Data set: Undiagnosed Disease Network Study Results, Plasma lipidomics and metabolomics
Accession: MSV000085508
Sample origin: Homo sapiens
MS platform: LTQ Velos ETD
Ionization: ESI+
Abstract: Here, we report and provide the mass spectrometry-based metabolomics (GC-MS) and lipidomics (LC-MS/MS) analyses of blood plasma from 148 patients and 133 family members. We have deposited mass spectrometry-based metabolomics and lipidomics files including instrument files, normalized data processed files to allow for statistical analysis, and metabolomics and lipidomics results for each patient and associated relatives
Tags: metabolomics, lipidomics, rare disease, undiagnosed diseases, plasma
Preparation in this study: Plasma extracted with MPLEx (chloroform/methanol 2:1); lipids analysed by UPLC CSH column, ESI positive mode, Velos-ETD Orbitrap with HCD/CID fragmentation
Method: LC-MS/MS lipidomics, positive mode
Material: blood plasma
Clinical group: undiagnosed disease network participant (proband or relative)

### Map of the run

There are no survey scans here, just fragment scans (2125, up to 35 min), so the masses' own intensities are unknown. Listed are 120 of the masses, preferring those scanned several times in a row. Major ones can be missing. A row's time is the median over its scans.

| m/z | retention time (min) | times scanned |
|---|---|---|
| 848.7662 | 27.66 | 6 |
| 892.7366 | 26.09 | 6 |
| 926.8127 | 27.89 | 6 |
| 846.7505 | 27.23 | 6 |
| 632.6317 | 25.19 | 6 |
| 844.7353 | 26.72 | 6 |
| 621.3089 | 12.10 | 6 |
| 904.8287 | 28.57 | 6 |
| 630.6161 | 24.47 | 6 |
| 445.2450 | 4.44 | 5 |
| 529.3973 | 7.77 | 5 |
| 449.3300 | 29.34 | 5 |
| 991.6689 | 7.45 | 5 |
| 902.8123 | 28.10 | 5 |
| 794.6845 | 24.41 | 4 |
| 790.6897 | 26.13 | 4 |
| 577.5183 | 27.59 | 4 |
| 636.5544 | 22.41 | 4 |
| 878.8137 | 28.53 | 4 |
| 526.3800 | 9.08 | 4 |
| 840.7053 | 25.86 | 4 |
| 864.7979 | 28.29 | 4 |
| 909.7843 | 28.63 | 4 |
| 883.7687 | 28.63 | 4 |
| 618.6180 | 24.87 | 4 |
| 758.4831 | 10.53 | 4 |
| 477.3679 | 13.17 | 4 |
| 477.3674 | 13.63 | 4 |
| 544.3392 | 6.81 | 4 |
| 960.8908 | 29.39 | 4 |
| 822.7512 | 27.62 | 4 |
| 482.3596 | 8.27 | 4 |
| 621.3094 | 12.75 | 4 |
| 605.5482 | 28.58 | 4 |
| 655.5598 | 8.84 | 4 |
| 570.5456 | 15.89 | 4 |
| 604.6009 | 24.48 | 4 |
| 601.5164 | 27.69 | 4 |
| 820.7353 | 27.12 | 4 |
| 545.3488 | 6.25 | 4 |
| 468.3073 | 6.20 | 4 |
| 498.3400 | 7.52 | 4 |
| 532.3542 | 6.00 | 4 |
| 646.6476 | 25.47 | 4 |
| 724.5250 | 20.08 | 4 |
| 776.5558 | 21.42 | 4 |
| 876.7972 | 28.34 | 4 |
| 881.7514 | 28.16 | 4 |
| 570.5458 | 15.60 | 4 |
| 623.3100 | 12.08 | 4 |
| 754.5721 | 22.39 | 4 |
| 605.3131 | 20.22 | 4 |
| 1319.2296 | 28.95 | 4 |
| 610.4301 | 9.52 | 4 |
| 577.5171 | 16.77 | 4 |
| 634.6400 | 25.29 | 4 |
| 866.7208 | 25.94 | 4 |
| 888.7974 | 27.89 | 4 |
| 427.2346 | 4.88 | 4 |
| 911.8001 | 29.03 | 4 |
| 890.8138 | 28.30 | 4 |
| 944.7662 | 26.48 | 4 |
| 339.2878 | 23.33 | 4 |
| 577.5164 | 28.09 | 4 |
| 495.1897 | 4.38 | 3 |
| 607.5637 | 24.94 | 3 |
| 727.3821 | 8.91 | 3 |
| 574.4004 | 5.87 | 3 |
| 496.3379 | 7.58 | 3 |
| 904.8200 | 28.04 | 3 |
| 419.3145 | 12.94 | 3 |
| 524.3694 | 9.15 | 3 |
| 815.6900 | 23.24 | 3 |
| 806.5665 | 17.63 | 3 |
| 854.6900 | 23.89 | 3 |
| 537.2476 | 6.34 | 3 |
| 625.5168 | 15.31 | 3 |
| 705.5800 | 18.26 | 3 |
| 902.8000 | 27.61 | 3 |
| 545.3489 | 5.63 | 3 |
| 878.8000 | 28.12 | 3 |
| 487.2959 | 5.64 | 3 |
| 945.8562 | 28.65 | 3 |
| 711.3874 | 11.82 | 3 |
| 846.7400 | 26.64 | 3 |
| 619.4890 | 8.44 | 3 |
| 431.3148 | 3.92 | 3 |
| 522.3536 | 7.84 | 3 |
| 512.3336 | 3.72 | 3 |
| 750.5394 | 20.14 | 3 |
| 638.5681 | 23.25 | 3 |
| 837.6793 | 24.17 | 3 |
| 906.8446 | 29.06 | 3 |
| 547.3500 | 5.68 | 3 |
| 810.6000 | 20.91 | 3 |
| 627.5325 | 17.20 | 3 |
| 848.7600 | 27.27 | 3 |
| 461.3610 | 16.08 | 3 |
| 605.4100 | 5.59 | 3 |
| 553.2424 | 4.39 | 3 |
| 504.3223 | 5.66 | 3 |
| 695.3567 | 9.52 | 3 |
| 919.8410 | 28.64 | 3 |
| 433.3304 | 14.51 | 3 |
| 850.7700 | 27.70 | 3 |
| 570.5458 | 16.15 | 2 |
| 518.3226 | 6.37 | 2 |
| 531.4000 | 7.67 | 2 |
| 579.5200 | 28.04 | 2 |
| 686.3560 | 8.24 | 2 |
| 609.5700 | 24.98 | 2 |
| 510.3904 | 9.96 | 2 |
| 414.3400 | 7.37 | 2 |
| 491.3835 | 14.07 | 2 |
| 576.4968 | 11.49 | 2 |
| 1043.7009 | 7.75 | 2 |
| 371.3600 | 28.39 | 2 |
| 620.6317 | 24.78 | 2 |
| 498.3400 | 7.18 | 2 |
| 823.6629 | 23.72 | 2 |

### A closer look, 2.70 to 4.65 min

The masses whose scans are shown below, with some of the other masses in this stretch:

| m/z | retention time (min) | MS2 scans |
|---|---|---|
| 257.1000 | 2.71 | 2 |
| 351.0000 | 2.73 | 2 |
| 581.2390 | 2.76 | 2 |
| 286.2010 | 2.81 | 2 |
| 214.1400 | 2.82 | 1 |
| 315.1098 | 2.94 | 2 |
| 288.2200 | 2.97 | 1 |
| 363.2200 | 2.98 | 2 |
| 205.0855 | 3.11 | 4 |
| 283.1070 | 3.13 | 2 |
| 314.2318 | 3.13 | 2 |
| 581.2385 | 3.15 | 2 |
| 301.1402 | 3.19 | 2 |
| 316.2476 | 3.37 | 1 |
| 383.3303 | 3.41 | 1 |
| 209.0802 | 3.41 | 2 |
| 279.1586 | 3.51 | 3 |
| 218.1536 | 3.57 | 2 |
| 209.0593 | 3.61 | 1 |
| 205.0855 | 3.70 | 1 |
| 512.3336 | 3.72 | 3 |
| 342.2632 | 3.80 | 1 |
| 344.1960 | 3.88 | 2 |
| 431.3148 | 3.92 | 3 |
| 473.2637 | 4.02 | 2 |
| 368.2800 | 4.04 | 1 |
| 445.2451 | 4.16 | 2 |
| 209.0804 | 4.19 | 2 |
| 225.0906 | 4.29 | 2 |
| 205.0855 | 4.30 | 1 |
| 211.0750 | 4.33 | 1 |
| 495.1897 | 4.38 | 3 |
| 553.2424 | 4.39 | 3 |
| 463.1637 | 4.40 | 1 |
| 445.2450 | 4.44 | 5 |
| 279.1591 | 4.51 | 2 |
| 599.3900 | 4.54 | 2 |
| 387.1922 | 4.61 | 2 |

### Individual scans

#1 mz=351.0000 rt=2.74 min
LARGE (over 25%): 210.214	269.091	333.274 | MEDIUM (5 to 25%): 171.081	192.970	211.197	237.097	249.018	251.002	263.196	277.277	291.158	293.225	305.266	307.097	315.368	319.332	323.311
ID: Reads as salt cluster ion (C8H12O8Na5+). This scan alone may not settle the call. Confidence 0.95.

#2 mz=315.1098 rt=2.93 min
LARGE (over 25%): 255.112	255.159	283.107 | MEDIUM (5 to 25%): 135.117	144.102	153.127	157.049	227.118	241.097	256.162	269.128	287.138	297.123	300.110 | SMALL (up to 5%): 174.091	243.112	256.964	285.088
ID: Fragments with one fitting formula: 157.049 C7H9O4+, 153.127 C10H17O+, 144.102 C7H14NO2+, 135.117 C10H15+.

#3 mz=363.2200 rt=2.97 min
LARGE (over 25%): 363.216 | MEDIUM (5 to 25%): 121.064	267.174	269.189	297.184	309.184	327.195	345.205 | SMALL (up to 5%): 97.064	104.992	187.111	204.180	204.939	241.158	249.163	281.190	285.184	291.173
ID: Reads as calcium adduct ion (CaC17H38NO2Cl+). Confidence 0.60.

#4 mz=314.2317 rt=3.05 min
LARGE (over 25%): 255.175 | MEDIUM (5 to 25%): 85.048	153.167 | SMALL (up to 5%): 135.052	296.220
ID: Tentative composition C17H32NO4+. This scan alone may not settle the call. Much of the strong signal is not assigned to this ion.

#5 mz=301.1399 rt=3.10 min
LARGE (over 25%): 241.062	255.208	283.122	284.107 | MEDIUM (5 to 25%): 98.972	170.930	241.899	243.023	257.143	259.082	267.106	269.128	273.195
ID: Tentative composition C16H22NaO4+. This scan alone may not settle the call.

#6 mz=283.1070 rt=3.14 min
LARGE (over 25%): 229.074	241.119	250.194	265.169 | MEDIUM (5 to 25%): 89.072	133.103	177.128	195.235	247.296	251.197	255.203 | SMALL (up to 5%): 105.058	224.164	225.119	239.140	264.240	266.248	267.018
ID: Tentative composition C16H15N2O3+. This scan alone may not settle the call. Much of the strong signal is not assigned to this ion.

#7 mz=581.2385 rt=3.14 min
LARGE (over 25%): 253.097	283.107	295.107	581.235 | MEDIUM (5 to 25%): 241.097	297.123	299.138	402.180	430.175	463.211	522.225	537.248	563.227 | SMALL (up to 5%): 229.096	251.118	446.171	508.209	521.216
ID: Ion C33H33N4O6+, likely [M+H]+ of C33H32N4O6; structure open. Confidence 0.74.
Peak assignments: 229.096 = C13H13N2O2+; 241.097 = C14H13N2O2+; 253.097 = C15H13N2O2+; 283.107 = C16H15N2O3+; 295.107 = C17H15N2O3+; 297.123 = C17H17N2O3+; 299.138 = C17H19N2O3+; 402.180 = C24H24N3O3+; 430.175 = C25H24N3O4+; 446.171 = C25H24N3O5+; 521.216 = C31H29N4O4+; 537.248 = C32H33N4O4+; 563.227 = C33H31N4O5+; 581.235 = C33H33N4O6+ (precursor)
Candidates for C33H32N4O6 [M+H]+, with the chance of each: 0.07 C#CC1=C(C)C(=O)NC1=Cc1[nH]c(C=C2N=C(C=C3NC(=O)C(C=C)=C3C)C(C)=C2CCC(=O)O)c(CCC(=O)O)c1C (in silico); 0.03 C=CC1=C(C)C(=Cc2[nH]c(C=C3NC(=O)C(C=CC(=O)O)=C3C)c(C)c2C=C)N=C1C=C1NC(=O)C(CCC(=O)O)=C1C (in silico); 0.90 something else

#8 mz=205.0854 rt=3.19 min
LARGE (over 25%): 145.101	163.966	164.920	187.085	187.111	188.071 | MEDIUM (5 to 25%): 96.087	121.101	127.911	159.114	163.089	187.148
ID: Tentative composition C12H13O3+. This scan alone may not settle the call.

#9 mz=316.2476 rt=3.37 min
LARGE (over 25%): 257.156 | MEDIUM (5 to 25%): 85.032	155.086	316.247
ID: The ion is C17H34NO4+. This scan alone may not settle the call. Much of the strong signal is not assigned to this ion.

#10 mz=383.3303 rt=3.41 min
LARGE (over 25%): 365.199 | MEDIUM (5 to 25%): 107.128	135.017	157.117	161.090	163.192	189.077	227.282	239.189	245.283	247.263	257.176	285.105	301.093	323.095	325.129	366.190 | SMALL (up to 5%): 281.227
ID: Tentative composition C27H43O+. This scan alone may not settle the call.

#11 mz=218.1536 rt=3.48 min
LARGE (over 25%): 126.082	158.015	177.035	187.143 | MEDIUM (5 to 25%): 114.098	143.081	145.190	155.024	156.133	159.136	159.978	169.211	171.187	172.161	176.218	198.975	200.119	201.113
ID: Tentative composition C14H20NO+. This scan alone may not settle the call. Much of the strong signal is not assigned to this ion.

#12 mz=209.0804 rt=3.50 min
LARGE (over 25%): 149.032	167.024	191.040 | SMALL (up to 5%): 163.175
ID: Tentative composition C11H13O4+. This scan alone may not settle the call. Much of the strong signal is not assigned to this ion.

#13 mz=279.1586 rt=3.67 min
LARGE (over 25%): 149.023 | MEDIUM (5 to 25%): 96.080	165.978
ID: Ion C16H23O4+, likely [M+H]+ of C16H22O4; structure open. Confidence 0.88.
Peak assignments: 149.023 = C8H5O3+
Candidates for C16H22O4 [M+H]+, with the chance of each: 0.23 Dibutyl phthalate, CCCCOC(=O)c1ccccc1C(=O)OCCCC; 0.07 Diisobutyl phthalate, CC(C)COC(=O)c1ccccc1C(=O)OCC(C)C; 0.06 Octyl hydrogen phthalate, CCCCCCCCOC(=O)c1ccccc1C(=O)O; 0.64 something else

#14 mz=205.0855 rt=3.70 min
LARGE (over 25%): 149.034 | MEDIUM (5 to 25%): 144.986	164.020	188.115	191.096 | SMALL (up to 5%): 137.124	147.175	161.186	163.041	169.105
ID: Tentative composition C12H13O3+. This scan alone may not settle the call. Much of the strong signal is not assigned to this ion.

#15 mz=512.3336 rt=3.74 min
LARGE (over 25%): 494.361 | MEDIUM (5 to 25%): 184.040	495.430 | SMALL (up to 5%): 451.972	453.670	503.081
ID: The ion is C24H51NO8P+. This scan alone may not settle the call. Much of the strong signal is not assigned to this ion.

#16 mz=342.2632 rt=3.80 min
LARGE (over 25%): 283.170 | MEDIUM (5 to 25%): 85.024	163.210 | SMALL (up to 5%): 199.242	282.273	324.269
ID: Tentative composition C19H36NO4+. This scan alone may not settle the call. Much of the strong signal is not assigned to this ion.

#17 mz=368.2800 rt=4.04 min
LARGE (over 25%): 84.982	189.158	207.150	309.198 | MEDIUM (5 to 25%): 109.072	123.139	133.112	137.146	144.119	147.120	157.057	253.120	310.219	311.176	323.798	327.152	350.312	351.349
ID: Tentative composition C21H38NO4+. This scan alone may not settle the call. Much of the strong signal is not assigned to this ion.

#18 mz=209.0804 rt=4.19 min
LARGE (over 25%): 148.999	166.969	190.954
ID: Tentative composition C11H13O4+. This scan alone may not settle the call. Much of the strong signal is not assigned to this ion.

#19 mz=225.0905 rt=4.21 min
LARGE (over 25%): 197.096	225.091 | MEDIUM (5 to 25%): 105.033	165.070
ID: Tentatively methyl 2-hydroxy-2,2-diphenylacetate, COC(=O)C(O)(c1ccccc1)c1ccccc1 (C15H14O3, [M+H-H2O]+). Confidence 0.69.
Peak assignments: 105.033 = C7H5O+; 165.070 = C13H9+; 197.096 = C14H13O+; 225.091 = C15H13O2+ (precursor)
Candidates for C15H14O3 [M+H-H2O]+, with the chance of each: 0.69 methyl 2-hydroxy-2,2-diphenylacetate, COC(=O)C(O)(c1ccccc1)c1ccccc1; 0.31 something else

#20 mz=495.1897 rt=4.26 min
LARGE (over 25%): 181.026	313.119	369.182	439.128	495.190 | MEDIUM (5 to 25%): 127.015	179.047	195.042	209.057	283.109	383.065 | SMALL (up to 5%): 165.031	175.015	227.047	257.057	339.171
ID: Mass differences fit C4H8 to 439.128. Candidate ion formulas, none certain: C21H37O9P2+ 0.59. If right, neutral C21H36O9P2, [M+H]+. Under C21H37O9P2+: assigned ions: 439.128 C17H29O9P2+, 383.065 C13H21O9P2+, 369.182 C19H30O5P+, 313.119 C15H22O5P+, 283.109 C14H20O4P+, 227.047 C10H12O4P+, 209.057 C7H14O5P+, 195.042 C6H12O5P+, 181.026 C5H10O5P+, 179.047 C6H12O4P+, 127.015 C2H8O4P+.

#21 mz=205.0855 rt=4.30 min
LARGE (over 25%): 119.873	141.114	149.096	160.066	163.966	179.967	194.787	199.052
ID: Tentative composition C12H13O3+. This scan alone may not settle the call.

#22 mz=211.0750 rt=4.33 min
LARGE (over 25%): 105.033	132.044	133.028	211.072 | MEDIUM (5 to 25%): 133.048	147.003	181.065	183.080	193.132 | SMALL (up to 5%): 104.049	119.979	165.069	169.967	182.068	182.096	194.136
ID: Tentative composition C14H11O2+. Confidence 0.68.
Peak assignments: 105.033 = C7H5O+; 133.028 = C8H5O2+; 181.065 = C13H9O+; 183.080 = C13H11O+
Candidates for C14H10O2 [M+H]+, with the chance of each: 0.23 Benzil, O=C(C(=O)c1ccccc1)c1ccccc1; 0.04 9,10-Dihydroxyanthracene, Oc1c2ccccc2c(O)c2ccccc12; 0.73 something else

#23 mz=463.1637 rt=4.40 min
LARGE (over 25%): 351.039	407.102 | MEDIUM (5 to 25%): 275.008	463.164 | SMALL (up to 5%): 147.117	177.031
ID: Mass differences fit C4H8 to 407.102. Candidate ion formulas, none certain: C20H33O8P2+ 0.15.

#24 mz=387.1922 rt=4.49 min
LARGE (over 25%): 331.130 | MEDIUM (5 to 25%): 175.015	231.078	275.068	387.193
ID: Mass differences fit C4H8 to 331.130. Candidate ion formulas, none certain: C19H32O6P+ 0.39.

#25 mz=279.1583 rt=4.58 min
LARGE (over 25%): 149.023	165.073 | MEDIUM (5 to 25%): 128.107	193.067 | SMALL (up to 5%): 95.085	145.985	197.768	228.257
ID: Ion C16H23O4+, likely [M+H]+ of C16H22O4; structure open. Confidence 0.98.
Peak assignments: 95.085 = C7H11+; 149.023 = C8H5O3+
Candidates for C16H22O4 [M+H]+, with the chance of each: 0.26 Dibutyl phthalate, CCCCOC(=O)c1ccccc1C(=O)OCCCC; 0.11 Diisobutyl phthalate, CC(C)COC(=O)c1ccccc1C(=O)OCC(C)C; 0.05 Octyl hydrogen phthalate, CCCCCCCCOC(=O)c1ccccc1C(=O)O; 0.05 di-sec-butyl phthalate, CCC(C)OC(=O)c1ccccc1C(=O)OC(C)CC; 0.05 MEHP, CCCCC(CC)COC(=O)c1ccccc1C(=O)O; 0.48 something else

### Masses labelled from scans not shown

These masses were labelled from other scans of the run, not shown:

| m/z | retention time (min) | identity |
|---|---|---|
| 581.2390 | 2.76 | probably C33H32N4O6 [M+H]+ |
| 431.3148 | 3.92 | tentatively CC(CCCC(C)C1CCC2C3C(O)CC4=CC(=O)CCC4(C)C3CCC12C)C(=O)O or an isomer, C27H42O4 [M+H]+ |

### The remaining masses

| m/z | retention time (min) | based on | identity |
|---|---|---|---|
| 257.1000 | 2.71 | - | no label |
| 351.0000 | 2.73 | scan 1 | probably a salt cluster ion |
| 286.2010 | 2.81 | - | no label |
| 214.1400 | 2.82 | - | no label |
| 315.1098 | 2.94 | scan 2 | no label |
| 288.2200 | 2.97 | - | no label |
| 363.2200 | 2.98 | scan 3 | probably a calcium adduct ion |
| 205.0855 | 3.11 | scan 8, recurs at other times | tentatively C12H13O3+ (perhaps background, or a peak's tail) |
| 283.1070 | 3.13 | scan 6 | tentatively C16H15N2O3+ (the spectrum may be mixed) |
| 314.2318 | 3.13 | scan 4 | tentatively C17H32NO4+ (the spectrum may be mixed) |
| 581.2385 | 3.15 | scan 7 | probably C33H32N4O6 [M+H]+ |
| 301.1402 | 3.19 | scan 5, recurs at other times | tentatively C16H22NaO4+ (perhaps background, or a peak's tail) |
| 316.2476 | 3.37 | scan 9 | probably C17H34NO4+ (the spectrum may be mixed) |
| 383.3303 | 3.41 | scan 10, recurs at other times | tentatively C27H43O+ (perhaps background, or a peak's tail) |
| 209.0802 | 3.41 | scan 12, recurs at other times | tentatively C11H13O4+ (the spectrum may be mixed) (perhaps background, or a peak's tail) |
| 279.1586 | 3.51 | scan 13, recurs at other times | probably C16H22O4 [M+H]+ (perhaps background, or a peak's tail) |
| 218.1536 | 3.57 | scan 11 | tentatively C14H20NO+ (the spectrum may be mixed) |
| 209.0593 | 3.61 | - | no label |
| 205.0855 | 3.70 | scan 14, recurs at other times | tentatively C12H13O3+ (the spectrum may be mixed) (perhaps background, or a peak's tail) |
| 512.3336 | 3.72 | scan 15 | probably C24H51NO8P+ (the spectrum may be mixed) |
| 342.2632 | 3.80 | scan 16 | tentatively C19H36NO4+ (the spectrum may be mixed) |
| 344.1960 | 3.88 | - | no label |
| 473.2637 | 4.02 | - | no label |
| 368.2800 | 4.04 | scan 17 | tentatively C21H38NO4+ (the spectrum may be mixed) |
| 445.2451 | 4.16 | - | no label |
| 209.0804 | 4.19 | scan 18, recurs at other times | tentatively C11H13O4+ (the spectrum may be mixed) (perhaps background, or a peak's tail) |
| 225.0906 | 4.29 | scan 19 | tentatively methyl 2-hydroxy-2,2-diphenylacetate, C15H14O3 [M+H-H2O]+ |
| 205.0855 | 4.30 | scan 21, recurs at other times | tentatively C12H13O3+ (perhaps background, or a peak's tail) |
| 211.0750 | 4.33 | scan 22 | tentatively C14H11O2+ |
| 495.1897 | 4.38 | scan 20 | no label |
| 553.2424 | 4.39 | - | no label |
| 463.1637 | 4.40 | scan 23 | no label |
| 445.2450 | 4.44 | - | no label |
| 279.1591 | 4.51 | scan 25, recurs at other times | probably C16H22O4 [M+H]+ (perhaps background, or a peak's tail) |
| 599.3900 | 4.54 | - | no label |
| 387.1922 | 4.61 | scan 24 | no label |